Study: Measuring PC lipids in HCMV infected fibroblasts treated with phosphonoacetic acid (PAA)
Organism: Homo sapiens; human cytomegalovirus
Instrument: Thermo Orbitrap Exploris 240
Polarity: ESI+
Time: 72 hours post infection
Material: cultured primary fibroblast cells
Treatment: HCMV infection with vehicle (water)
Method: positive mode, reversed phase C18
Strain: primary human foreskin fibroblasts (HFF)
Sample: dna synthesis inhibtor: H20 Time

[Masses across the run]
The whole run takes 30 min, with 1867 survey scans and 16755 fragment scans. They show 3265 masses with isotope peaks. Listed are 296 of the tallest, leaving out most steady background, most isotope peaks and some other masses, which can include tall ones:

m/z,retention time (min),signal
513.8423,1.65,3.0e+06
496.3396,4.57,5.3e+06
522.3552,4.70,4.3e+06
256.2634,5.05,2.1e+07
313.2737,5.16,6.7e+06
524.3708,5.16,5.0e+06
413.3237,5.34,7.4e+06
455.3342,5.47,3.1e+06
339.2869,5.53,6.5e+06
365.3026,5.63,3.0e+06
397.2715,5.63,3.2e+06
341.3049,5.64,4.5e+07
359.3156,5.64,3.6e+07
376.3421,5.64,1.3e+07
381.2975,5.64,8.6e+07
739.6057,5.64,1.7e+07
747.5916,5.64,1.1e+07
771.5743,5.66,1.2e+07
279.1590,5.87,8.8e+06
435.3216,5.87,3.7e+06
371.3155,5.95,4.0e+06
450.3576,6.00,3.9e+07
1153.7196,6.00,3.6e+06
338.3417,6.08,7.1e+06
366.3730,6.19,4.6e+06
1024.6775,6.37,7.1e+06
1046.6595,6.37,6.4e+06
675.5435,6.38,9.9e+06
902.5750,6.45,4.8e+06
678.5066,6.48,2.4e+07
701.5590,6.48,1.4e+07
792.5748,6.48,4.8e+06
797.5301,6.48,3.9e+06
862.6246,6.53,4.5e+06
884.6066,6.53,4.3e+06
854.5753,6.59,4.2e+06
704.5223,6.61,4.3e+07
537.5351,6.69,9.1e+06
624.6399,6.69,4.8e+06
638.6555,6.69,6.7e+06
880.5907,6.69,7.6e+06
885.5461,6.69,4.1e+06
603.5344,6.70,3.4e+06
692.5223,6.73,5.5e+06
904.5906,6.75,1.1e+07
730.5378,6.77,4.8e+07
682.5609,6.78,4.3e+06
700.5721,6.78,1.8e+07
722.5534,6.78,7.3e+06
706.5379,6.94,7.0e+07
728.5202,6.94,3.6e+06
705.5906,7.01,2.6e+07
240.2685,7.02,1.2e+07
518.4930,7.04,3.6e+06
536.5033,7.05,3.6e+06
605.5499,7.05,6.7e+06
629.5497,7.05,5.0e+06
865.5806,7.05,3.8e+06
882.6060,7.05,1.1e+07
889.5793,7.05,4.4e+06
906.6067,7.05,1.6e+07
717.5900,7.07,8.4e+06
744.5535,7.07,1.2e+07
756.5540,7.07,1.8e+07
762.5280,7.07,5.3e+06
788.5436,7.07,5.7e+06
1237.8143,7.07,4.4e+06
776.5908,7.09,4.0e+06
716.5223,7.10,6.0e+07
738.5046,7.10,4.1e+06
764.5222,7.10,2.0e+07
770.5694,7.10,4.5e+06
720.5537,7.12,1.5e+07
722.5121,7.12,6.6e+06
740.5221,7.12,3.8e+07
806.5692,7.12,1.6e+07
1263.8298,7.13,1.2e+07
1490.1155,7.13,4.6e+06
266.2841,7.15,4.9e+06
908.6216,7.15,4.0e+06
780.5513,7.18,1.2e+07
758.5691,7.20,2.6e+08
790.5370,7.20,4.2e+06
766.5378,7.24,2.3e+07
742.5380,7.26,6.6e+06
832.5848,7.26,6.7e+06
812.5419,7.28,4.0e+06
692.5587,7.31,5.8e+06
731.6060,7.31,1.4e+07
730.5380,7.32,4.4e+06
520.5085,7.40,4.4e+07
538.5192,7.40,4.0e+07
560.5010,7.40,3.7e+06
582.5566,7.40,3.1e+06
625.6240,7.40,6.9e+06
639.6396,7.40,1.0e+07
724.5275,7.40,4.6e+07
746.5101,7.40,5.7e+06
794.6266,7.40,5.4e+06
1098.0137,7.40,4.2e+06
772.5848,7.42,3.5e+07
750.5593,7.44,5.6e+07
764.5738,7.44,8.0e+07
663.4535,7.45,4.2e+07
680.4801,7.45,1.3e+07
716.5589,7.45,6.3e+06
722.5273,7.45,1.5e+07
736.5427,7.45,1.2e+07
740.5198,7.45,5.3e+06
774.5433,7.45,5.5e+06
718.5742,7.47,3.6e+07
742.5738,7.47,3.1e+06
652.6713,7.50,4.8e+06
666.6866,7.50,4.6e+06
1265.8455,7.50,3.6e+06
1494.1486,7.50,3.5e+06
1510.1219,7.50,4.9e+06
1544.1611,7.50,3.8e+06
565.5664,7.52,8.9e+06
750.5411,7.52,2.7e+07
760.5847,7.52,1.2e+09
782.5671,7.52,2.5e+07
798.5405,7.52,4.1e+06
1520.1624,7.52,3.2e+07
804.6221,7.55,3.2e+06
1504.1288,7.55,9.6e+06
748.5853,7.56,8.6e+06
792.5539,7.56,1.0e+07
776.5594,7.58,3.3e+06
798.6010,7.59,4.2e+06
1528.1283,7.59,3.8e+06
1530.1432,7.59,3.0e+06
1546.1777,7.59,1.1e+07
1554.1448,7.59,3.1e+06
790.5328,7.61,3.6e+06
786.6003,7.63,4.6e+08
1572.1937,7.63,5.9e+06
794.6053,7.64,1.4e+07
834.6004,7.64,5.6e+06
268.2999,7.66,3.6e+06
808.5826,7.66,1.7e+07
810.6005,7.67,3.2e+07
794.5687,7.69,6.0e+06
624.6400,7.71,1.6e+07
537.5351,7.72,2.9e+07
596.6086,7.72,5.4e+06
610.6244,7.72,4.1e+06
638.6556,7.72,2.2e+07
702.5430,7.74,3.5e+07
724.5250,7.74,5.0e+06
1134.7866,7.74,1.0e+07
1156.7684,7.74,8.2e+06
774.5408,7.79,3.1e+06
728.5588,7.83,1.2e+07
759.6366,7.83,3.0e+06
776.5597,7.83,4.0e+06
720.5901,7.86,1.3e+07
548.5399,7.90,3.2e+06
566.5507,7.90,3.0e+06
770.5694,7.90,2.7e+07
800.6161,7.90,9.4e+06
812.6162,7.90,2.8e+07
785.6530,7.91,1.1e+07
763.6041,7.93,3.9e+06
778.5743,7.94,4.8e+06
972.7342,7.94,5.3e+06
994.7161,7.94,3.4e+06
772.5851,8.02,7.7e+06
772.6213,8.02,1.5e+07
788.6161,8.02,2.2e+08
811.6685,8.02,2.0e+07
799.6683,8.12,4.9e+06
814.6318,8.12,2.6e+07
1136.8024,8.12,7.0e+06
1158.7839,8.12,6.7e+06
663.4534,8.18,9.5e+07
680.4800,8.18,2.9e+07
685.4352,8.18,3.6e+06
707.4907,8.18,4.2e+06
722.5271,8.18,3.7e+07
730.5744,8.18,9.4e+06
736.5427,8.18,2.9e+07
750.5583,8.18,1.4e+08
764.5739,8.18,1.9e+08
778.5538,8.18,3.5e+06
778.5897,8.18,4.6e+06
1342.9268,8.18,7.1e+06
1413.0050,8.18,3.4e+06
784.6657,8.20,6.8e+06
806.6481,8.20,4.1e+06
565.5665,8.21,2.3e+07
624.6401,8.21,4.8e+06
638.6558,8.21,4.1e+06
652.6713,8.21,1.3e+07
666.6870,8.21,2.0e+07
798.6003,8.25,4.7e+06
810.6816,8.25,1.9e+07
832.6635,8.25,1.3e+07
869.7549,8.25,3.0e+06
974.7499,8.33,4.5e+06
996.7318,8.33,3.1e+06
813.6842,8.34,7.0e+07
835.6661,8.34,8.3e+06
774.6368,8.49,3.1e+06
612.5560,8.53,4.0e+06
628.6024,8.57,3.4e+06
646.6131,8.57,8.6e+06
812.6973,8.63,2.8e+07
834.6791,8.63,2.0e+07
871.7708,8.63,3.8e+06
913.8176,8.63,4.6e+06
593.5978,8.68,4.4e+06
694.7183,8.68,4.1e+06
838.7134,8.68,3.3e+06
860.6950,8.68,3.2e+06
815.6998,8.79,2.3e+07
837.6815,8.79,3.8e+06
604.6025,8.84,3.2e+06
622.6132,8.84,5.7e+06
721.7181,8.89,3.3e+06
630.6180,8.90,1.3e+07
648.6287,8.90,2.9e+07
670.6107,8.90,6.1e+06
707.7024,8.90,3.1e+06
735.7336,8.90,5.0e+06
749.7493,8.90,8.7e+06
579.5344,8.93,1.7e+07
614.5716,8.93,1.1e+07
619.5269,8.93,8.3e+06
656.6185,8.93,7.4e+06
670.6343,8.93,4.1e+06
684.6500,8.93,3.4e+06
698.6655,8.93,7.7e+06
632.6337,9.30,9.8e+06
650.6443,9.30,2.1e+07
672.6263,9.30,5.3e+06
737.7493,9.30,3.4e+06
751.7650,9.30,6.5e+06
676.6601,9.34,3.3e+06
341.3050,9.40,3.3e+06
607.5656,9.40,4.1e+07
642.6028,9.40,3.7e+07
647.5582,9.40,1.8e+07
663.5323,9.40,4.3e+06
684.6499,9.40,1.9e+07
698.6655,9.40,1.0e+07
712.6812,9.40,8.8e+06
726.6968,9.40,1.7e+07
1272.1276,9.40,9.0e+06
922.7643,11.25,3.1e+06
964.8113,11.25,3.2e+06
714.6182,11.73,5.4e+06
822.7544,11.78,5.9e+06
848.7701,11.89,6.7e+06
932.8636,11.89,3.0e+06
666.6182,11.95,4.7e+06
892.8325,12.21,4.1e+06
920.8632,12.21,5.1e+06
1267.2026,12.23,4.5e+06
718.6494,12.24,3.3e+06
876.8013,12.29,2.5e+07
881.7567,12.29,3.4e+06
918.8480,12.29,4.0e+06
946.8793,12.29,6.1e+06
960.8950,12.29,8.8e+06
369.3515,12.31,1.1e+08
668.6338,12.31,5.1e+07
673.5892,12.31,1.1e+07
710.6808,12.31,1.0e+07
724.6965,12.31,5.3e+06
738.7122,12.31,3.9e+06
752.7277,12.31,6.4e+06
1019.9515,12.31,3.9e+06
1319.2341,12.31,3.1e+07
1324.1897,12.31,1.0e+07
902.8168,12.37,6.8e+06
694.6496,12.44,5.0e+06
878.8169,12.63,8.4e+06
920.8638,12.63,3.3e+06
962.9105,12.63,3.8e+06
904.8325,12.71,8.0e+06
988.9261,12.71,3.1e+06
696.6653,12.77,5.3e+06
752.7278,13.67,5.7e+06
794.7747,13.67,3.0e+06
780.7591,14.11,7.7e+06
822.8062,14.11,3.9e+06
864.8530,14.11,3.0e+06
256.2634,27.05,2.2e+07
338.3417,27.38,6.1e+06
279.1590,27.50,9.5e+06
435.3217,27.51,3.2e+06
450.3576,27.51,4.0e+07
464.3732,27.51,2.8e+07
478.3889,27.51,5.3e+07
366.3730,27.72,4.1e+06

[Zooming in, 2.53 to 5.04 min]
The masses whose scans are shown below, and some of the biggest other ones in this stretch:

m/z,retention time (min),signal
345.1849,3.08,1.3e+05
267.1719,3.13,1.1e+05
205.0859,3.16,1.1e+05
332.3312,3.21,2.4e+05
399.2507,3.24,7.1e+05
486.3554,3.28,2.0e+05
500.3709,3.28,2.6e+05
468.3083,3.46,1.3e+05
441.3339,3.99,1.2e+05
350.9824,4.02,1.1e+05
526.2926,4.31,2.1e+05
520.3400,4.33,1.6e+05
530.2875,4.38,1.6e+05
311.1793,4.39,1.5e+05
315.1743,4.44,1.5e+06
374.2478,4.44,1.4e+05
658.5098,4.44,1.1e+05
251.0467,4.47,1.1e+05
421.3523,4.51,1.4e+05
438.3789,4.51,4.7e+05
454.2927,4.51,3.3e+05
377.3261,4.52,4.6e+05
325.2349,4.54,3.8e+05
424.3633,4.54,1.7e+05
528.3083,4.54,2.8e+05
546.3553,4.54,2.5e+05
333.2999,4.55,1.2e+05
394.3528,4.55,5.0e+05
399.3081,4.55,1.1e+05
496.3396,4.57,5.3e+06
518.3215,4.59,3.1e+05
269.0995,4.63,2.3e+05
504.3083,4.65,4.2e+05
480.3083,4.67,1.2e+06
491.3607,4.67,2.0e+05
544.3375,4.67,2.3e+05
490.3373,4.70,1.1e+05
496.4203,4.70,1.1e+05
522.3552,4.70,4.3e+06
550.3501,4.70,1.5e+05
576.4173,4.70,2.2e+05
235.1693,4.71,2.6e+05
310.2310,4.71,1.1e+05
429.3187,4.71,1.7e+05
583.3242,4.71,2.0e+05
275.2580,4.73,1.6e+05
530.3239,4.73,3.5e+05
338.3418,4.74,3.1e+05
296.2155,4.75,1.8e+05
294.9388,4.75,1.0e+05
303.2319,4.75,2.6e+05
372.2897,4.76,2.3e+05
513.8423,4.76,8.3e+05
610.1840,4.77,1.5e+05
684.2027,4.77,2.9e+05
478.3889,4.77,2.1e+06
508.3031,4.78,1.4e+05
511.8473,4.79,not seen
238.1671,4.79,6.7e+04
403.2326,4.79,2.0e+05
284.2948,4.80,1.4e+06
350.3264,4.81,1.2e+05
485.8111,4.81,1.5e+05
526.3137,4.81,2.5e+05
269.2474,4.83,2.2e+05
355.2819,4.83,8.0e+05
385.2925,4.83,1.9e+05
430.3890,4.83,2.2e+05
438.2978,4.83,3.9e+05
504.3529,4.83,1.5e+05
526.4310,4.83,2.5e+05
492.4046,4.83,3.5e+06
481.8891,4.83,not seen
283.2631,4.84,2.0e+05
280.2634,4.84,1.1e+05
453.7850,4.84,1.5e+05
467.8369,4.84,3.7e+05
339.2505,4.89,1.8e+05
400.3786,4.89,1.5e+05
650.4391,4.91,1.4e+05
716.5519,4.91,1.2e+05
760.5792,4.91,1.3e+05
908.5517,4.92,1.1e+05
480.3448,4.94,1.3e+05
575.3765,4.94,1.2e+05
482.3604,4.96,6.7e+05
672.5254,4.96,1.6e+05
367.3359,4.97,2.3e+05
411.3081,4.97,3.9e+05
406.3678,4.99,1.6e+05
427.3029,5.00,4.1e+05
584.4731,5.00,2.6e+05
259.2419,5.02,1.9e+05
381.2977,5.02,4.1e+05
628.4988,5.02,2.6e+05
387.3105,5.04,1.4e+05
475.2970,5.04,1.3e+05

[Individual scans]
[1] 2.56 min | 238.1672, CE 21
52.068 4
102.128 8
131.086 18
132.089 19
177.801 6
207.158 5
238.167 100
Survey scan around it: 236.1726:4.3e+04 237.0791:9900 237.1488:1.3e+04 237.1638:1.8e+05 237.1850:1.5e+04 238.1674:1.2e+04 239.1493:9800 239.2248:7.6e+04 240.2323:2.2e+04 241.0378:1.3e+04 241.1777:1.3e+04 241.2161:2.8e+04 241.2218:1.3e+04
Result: Ion formula C18H21+; adduct and structure open. The selected precursor is its M+1 isotope peak.

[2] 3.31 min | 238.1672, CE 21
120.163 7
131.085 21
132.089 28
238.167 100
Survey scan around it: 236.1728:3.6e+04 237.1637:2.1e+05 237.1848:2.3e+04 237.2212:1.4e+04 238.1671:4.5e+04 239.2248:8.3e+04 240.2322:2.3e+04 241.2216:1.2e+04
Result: Ion formula C18H21+; adduct and structure open. The selected precursor is its M+1 isotope peak.

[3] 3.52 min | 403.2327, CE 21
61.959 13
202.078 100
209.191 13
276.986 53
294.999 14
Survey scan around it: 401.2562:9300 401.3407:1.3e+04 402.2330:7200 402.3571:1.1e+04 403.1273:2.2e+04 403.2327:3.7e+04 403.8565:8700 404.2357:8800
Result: Best ion formula, uncertain: C20H35O8+.
Peaks: 202.078 = C16H10+• | 209.191 = C14H25O+

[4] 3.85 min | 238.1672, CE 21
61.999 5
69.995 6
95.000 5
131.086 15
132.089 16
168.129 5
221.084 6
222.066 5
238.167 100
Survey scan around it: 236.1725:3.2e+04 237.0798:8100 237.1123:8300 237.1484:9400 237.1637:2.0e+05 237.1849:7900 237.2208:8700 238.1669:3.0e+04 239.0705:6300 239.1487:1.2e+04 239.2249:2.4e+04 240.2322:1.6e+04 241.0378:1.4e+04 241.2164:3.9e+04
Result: Ion formula C18H21+; adduct and structure open. The selected precursor is its M+1 isotope peak.

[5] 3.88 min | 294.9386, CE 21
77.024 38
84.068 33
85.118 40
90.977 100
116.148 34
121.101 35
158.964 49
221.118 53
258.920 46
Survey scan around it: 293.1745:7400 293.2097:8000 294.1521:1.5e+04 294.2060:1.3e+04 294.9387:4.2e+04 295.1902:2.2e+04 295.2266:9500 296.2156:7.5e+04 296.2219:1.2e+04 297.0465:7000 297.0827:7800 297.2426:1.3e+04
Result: Likely salt cluster ion. A better scan would help confirm this.

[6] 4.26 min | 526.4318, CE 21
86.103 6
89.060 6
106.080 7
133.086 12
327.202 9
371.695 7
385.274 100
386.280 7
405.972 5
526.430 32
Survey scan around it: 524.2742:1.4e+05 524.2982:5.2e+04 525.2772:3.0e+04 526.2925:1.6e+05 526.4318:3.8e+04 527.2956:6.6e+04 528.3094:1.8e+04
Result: Best ion formula, uncertain: C27H60NO8+. This spectrum alone may not be enough to confirm it. The spectrum may be mixed.

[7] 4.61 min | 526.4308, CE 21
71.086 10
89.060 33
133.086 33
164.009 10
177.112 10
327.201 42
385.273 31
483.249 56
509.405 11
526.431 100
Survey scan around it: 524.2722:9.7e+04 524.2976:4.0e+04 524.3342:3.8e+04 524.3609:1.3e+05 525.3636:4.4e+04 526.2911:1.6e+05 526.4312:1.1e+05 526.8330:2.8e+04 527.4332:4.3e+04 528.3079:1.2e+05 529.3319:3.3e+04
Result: Ion C27H60NO8+, likely [M+NH4]+ of C27H56O8; structure open. The spectrum may be mixed.
Peaks: 71.086 = C5H11+ | 327.201 = C14H31O8+ | 509.405 = C27H57O8+ | 526.431 = C27H60NO8+ (precursor)
Structure candidates for C27H56O8 [M+NH4]+, most likely first: CCCCCCCCCCCCCOCCOCCOCCOCCOCCOCCOCCO, p=0.34 | CC(C)CCCCCCCCCCOCCOCCOCCOCCOCCOCCOCCO, p=0.08 | not listed, p=0.58

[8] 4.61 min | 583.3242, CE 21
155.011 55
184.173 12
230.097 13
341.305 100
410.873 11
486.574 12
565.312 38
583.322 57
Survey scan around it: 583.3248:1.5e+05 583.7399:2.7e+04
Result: Probably LPI 18:0, C27H53O12P, as [M+H-H2O]+.
Peaks: 155.011 = C3H8O5P+ | 341.305 = C21H41O3+ | 565.312 = C27H50O10P+ | 583.322 = C27H52O11P+ (precursor)

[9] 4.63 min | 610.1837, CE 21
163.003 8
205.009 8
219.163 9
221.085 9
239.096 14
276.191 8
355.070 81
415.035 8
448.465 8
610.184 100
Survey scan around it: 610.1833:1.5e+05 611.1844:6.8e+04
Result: Likely siloxane background ion. A better scan would help confirm this.

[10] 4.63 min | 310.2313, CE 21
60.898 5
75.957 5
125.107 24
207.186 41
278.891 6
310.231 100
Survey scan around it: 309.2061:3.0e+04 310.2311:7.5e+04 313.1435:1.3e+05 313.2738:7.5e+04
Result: Best ion formula, uncertain: C17H32N3S+. A better scan would help confirm this.
Peaks: 125.107 = C7H13N2+ | 207.186 = C13H23N2+ | 310.231 = C17H32N3S+ (precursor)

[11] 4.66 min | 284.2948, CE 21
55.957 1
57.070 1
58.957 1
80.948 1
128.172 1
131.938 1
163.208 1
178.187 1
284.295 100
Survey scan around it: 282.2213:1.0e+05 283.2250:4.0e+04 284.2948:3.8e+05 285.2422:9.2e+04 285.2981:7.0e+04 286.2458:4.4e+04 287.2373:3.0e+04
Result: Best ion formula, uncertain: C18H38NO+.

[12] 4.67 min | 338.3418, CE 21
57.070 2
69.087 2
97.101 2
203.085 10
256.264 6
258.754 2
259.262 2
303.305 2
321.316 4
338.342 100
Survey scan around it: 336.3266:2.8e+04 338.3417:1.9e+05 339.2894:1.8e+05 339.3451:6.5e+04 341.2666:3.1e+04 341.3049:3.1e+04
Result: Ion formula C22H44NO+; adduct and structure open.

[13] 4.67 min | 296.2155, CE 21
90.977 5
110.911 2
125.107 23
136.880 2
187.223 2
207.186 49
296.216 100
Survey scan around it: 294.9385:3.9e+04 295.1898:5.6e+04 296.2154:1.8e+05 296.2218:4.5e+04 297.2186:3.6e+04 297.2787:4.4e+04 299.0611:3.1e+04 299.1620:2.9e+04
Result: Formula candidates: C16H30N3S+ 0.61. If C16H30N3S+: assigned product ions: 207.186 C13H23N2+, 125.107 C7H13N2+. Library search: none.

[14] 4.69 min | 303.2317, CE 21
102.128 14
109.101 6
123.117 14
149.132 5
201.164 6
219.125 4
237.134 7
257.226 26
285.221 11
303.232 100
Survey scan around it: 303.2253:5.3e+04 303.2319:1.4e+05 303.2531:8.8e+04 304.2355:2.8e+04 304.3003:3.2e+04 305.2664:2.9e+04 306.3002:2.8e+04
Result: Ion formula C20H31O2+; adduct and structure open.
Peaks: 109.101 = C8H13+ | 123.117 = C9H15+ | 149.132 = C11H17+ | 201.164 = C15H21+ | 257.226 = C19H29+ | 285.221 = C20H29O+ | 303.232 = C20H31O2+ (precursor)
Structure candidates for C20H30O2 [M+H]+, most likely first: (5xi,9xi,13alpha)-Pimara-7,15-dien-18-oic acid, C=CC1(C)CCC2C(=CCC3C(C)(C(=O)O)CCCC23C)C1, p=0.16 | not listed, p=0.84

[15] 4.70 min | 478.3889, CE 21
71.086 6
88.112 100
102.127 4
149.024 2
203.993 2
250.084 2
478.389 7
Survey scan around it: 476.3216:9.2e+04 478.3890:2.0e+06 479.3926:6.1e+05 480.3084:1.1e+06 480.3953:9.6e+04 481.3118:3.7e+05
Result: Best ion formula, uncertain: C29H52NO4+.
Peaks: 71.086 = C5H11+ | 88.112 = C5H14N+ | 478.389 = C29H52NO4+ (precursor)

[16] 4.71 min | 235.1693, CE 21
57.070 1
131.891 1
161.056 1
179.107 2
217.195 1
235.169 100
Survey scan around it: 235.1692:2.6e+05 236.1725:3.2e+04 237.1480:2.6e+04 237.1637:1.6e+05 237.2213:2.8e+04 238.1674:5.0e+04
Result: Ion C15H23O2+, likely [M+H]+ of C15H22O2; structure open.
Peaks: 57.070 = C4H9+ | 179.107 = C11H15O2+ | 235.169 = C15H23O2+ (precursor)
Structure candidates for C15H22O2 [M+H]+, most likely first: 3,5-Di-tert-butylsalicylaldehyde, CC(C)(C)c1cc(C=O)c(O)c(C(C)(C)C)c1, p=0.14 | 3,5-Ditert-butyl-4-hydroxybenzaldehyde, CC(C)(C)c1cc(C=O)cc(C(C)(C)C)c1O, p=0.04 | not listed, p=0.82

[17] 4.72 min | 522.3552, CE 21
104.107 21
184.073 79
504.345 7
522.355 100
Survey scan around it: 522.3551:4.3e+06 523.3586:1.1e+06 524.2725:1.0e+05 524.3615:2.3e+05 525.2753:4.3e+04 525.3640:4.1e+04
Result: Level 3: LPC 18:1 | C26H52NO7P | [M+H]+.
Peaks: 104.107 = C5H14NO+ | 184.073 = C5H15NO4P+ | 504.345 = C26H51NO6P+ | 522.355 = C26H53NO7P+ (precursor)

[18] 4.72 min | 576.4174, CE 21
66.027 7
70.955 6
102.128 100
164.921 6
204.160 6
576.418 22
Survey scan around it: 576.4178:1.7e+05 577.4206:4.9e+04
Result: Formula candidates: C34H59NO4P+ 0.15. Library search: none.

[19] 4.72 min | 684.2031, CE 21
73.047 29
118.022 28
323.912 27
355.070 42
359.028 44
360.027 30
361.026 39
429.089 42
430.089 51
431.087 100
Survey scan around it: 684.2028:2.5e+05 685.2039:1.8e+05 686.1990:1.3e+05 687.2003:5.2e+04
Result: Likely siloxane background ion. A better scan would help confirm this.

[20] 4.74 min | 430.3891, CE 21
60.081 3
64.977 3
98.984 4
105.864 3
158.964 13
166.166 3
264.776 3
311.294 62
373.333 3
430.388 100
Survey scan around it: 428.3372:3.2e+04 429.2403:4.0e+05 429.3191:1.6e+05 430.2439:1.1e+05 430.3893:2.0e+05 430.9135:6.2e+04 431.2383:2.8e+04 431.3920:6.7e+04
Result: Formula candidates: C25H52NO4+ 0.61. If C25H52NO4+: peaks explained: 311.294 C20H39O2+, 60.081 C3H10N+. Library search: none.

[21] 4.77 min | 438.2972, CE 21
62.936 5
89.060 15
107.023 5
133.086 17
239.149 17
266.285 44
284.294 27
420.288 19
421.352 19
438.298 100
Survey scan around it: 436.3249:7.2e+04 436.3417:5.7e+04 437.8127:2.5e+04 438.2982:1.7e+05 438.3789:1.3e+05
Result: Lipid LPE O-16:1 (C21H44NO6P, [M+H]+); chains and positions are not fixed.
Peaks: 266.285 = C18H36N+ | 284.294 = C18H38NO+ | 420.288 = C21H43NO5P+ | 438.298 = C21H45NO6P+ (precursor)

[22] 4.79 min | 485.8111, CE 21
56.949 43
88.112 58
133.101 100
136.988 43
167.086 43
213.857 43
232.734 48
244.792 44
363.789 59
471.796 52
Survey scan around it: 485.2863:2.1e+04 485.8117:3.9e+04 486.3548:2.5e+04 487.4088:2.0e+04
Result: Likely inorganic or metal-containing ion. The spectrum may be mixed.

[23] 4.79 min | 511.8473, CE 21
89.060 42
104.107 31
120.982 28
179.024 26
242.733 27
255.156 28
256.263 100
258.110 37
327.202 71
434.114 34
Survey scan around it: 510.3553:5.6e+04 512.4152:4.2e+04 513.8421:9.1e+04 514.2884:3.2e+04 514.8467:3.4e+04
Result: Formula: undetermined. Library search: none.

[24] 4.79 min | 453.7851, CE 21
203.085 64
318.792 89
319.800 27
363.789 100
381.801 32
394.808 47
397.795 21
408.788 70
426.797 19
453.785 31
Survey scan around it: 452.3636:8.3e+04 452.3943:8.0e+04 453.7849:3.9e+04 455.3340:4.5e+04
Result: Likely inorganic or metal-containing ion.

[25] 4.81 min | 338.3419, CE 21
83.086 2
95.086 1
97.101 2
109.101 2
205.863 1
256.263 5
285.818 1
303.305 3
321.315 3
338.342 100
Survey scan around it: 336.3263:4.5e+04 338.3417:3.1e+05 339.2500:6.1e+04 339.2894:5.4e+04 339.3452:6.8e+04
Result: Ion formula C22H44NO+; adduct and structure open.
Peaks: 83.086 = C6H11+ | 95.086 = C7H11+ | 97.101 = C7H13+ | 109.101 = C8H13+ | 256.263 = C16H34NO+ | 303.305 = C22H39+ | 321.315 = C22H41O+ | 338.342 = C22H44NO+ (precursor)

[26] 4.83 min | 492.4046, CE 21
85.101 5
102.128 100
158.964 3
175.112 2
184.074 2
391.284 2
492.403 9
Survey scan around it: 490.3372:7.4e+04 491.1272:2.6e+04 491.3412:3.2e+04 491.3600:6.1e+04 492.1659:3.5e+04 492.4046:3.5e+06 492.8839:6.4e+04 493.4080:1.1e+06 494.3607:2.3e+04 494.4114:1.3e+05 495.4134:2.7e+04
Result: Tentatively CCCCCCNC(=O)CCC(C)C1CCC2C3C(O)CC4CC(O)CCC4(C)C3CC(O)C12C (C30H53NO4, [M+H]+).
Peaks: 85.101 = C6H13+ | 102.128 = C6H16N+ | 492.403 = C30H54NO4+ (precursor)
Structure candidates for C30H53NO4 [M+H]+, most likely first: CCCCCCNC(=O)CCC(C)C1CCC2C3C(O)CC4CC(O)CCC4(C)C3CC(O)C12C, p=0.51 | CCCCCCNC(=O)CCC(C)C1CCC2C3C(O)C(O)C4CC(O)CCC4(C)C3CCC12C (in silico), p=0.04 | not listed, p=0.45

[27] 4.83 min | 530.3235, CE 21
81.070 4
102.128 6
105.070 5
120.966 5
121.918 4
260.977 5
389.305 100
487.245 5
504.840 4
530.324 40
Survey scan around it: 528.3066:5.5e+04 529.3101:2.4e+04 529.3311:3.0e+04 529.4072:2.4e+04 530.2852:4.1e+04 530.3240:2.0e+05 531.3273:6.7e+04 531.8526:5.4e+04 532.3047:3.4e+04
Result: LPE 22:4, C27H48NO7P, [M+H]+; lysophosphatidylethanolamine by its class-specific fragments. Double-bond position and branching are not determined.
Peaks: 81.070 = C6H9+ | 102.128 = C6H16N+ | 105.070 = C8H9+ | 389.305 = C25H41O3+ | 530.324 = C27H49NO7P+ (precursor)

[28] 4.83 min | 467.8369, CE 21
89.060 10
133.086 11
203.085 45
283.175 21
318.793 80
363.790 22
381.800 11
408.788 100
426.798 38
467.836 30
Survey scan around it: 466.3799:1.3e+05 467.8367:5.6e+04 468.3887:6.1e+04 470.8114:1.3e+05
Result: Likely inorganic or metal-containing ion. The spectrum may be mixed.

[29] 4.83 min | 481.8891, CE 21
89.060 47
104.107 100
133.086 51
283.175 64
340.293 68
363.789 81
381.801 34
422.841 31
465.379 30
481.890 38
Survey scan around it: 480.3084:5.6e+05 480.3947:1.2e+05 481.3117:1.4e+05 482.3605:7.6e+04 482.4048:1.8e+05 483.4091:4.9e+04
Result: Formula: undetermined. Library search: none.

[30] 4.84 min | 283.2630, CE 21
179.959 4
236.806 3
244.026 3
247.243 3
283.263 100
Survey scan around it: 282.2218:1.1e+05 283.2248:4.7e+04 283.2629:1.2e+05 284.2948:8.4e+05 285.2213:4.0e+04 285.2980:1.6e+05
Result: Best ion formula, uncertain: C18H35O2+.

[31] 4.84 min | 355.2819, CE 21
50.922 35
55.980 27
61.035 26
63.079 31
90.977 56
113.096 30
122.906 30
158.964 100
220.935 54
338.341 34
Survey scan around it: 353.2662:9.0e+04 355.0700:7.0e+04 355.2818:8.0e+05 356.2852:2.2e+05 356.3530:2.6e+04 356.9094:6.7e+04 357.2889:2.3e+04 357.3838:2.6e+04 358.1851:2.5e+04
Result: Likely siloxane background ion. A better scan would help confirm this.

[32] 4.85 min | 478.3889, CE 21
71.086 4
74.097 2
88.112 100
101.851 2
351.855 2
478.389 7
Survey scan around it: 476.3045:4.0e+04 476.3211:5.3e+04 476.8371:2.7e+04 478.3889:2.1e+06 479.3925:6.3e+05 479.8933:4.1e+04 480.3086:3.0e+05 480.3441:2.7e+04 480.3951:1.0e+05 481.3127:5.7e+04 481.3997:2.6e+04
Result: Best ion formula, uncertain: C29H52NO4+.
Peaks: 71.086 = C5H11+ | 88.112 = C5H14N+ | 478.389 = C29H52NO4+ (precursor)

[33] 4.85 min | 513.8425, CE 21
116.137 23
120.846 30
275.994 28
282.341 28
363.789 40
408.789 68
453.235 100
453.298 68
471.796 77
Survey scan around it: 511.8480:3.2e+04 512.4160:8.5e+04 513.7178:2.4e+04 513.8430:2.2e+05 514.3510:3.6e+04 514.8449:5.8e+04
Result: Likely inorganic or metal-containing ion. A better scan would help confirm this.

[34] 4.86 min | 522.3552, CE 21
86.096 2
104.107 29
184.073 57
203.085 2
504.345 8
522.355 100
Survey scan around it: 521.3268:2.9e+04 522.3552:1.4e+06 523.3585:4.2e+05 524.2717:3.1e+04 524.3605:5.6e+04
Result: Fragments are those of a lysophosphatidylcholine. Mass fits LPC 18:1, C26H52NO7P, as [M+H]+.
Peaks: 104.107 = C5H14NO+ | 184.073 = C5H15NO4P+ | 504.345 = C26H51NO6P+ | 522.355 = C26H53NO7P+ (precursor)

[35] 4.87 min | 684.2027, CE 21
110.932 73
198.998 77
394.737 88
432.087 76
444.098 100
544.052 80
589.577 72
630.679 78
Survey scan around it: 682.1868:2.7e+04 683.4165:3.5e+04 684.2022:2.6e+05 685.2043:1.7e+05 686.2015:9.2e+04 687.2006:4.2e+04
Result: Likely siloxane background ion. A better scan would help confirm this.

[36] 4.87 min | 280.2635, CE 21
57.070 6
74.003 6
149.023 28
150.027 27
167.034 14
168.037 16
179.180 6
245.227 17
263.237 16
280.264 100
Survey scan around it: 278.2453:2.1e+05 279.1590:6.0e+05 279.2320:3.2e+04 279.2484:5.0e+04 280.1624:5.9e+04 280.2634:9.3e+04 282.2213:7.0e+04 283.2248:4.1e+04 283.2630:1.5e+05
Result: Ion formula C18H34NO+; adduct and structure open.

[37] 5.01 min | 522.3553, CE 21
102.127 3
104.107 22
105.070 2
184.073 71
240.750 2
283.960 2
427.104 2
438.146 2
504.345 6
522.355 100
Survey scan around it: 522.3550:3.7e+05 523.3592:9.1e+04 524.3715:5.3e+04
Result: Fragments are those of a lysophosphatidylcholine. Mass fits LPC 18:1, C26H52NO7P, as [M+H]+.
Peaks: 104.107 = C5H14NO+ | 184.073 = C5H15NO4P+ | 504.345 = C26H51NO6P+ | 522.355 = C26H53NO7P+ (precursor)

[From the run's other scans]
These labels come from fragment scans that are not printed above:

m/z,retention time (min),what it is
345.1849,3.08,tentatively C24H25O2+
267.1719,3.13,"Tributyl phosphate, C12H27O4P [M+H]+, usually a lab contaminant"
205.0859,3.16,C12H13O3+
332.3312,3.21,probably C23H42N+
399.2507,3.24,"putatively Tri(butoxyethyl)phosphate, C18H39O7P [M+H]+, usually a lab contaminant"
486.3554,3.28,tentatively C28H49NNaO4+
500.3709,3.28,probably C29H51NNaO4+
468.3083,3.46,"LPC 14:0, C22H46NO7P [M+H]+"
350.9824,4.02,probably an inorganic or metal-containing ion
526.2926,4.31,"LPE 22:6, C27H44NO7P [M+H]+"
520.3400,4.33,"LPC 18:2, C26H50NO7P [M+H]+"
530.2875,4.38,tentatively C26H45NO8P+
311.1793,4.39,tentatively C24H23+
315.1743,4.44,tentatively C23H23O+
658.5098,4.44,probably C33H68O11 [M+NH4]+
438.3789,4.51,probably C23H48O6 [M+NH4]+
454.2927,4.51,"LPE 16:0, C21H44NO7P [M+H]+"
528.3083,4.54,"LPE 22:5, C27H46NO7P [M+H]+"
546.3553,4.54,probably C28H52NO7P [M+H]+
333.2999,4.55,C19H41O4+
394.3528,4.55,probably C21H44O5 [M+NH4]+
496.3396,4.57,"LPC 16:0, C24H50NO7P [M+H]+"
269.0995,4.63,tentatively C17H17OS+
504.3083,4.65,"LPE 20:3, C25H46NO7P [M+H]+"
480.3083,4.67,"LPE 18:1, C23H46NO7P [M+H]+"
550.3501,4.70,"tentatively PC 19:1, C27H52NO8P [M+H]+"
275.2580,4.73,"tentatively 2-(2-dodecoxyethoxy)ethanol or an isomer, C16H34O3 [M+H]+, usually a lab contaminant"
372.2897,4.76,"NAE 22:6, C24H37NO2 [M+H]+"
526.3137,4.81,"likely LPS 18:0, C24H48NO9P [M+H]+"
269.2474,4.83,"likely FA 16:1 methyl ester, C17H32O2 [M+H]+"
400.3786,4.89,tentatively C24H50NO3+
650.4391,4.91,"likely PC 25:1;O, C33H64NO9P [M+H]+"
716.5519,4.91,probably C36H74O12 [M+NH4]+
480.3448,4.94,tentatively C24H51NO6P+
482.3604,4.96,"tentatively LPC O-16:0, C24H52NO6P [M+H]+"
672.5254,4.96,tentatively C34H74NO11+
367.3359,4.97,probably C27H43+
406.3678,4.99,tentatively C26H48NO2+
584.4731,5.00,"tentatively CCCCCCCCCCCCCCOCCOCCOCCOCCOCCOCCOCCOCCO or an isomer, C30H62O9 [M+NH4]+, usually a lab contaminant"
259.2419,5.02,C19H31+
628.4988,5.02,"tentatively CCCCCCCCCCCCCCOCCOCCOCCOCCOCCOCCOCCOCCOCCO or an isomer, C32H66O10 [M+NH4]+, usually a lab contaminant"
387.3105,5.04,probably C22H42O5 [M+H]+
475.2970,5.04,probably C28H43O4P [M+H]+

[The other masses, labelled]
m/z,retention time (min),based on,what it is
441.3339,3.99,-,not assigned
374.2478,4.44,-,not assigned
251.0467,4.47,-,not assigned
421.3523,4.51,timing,probably [M+H]+ of the molecule that gives 438.3789 (C23H48O6)
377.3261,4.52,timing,probably [M+H]+ of the molecule that gives 394.3528 (C21H44O5)
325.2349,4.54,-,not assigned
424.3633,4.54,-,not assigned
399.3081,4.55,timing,probably [M+Na]+ of the molecule that gives 394.3528 (C21H44O5)
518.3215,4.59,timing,probably [M+Na]+ of the molecule that gives 496.3396 (LPC 16:0)
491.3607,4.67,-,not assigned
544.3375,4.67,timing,probably [M+Na]+ of the molecule that gives 522.3552 (LPC 18:1)
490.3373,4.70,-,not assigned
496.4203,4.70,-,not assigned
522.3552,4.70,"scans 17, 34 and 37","LPC 18:1, C26H52NO7P [M+H]+"
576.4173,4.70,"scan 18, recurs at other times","not assigned (perhaps background, or a peak's tail)"
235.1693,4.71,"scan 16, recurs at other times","probably C15H22O2 [M+H]+ (perhaps background, or a peak's tail)"
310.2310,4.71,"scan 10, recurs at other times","tentatively C17H32N3S+ (perhaps background, or a peak's tail)"
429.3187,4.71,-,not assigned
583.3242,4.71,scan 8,"likely LPI 18:0, C27H53O12P [M+H-H2O]+"
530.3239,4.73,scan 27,"LPE 22:4, C27H48NO7P [M+H]+"
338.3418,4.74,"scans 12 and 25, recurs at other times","probably C22H44NO+ (perhaps background, or a peak's tail)"
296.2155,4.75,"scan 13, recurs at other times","not assigned (perhaps background, or a peak's tail)"
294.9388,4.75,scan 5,probably a salt cluster ion
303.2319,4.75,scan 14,C20H31O2+
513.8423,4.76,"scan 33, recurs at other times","probably an inorganic or metal-containing ion (perhaps background, or a peak's tail)"
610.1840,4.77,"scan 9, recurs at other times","probably a siloxane background ion (perhaps background, or a peak's tail)"
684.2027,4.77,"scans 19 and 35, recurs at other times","probably a siloxane background ion (perhaps background, or a peak's tail)"
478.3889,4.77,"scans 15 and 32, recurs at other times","tentatively C29H52NO4+ (perhaps background, or a peak's tail)"
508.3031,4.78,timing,probably [M+H-H2O]+ of the molecule that gives 526.3137 (likely LPS 18:0)
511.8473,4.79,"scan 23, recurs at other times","not assigned (perhaps background, or a peak's tail)"
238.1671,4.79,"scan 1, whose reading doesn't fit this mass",not assigned
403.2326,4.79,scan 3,tentatively C20H35O8+
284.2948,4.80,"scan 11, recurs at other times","tentatively C18H38NO+ (perhaps background, or a peak's tail)"
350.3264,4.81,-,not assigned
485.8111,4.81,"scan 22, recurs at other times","probably an inorganic or metal-containing ion (perhaps background, or a peak's tail)"
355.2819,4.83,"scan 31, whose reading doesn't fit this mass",not assigned
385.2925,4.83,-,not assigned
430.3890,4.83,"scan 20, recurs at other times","not assigned (perhaps background, or a peak's tail)"
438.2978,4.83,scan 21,"LPE O-16:1, C21H44NO6P [M+H]+"
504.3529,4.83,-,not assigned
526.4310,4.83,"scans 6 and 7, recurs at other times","probably C27H56O8 [M+NH4]+ (the spectrum may be mixed) (perhaps background, or a peak's tail)"
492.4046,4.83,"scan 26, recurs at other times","tentatively CCCCCCNC(=O)CCC(C)C1CCC2C3C(O)CC4CC(O)CCC4(C)C3CC(O)C12C, C30H53NO4 [M+H]+ (perhaps background, or a peak's tail)"
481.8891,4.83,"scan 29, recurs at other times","not assigned (perhaps background, or a peak's tail)"
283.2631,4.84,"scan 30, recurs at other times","tentatively C18H35O2+ (perhaps background, or a peak's tail)"
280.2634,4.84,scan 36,probably C18H34NO+
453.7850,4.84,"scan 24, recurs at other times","probably an inorganic or metal-containing ion (perhaps background, or a peak's tail)"
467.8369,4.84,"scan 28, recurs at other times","probably an inorganic or metal-containing ion (perhaps background, or a peak's tail)"
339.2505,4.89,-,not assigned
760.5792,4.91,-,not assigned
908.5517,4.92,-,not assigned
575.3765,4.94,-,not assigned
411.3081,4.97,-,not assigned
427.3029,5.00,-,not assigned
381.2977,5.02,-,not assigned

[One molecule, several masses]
- At 4.51 min, 2 masses probably come from one molecule, C23H48O6: 438.3789 [M+NH4]+ and 421.3523 [M+H]+.
- At 4.55 min, 3 masses probably come from one molecule, C21H44O5: 394.3528 [M+NH4]+, 377.3261 [M+H]+ and 399.3081 [M+Na]+.
- At 4.57 min, 2 masses probably come from one molecule, LPC 16:0 (C24H50NO7P): 496.3396 [M+H]+ and 518.3215 [M+Na]+.
- At 4.70 min, 2 masses probably come from one molecule, LPC 18:1 (C26H52NO7P): 522.3552 [M+H]+ and 544.3375 [M+Na]+.
- At 4.81 min, 2 masses probably come from one molecule, likely LPS 18:0 (C24H48NO9P): 526.3137 [M+H]+ and 508.3031 [M+H-H2O]+.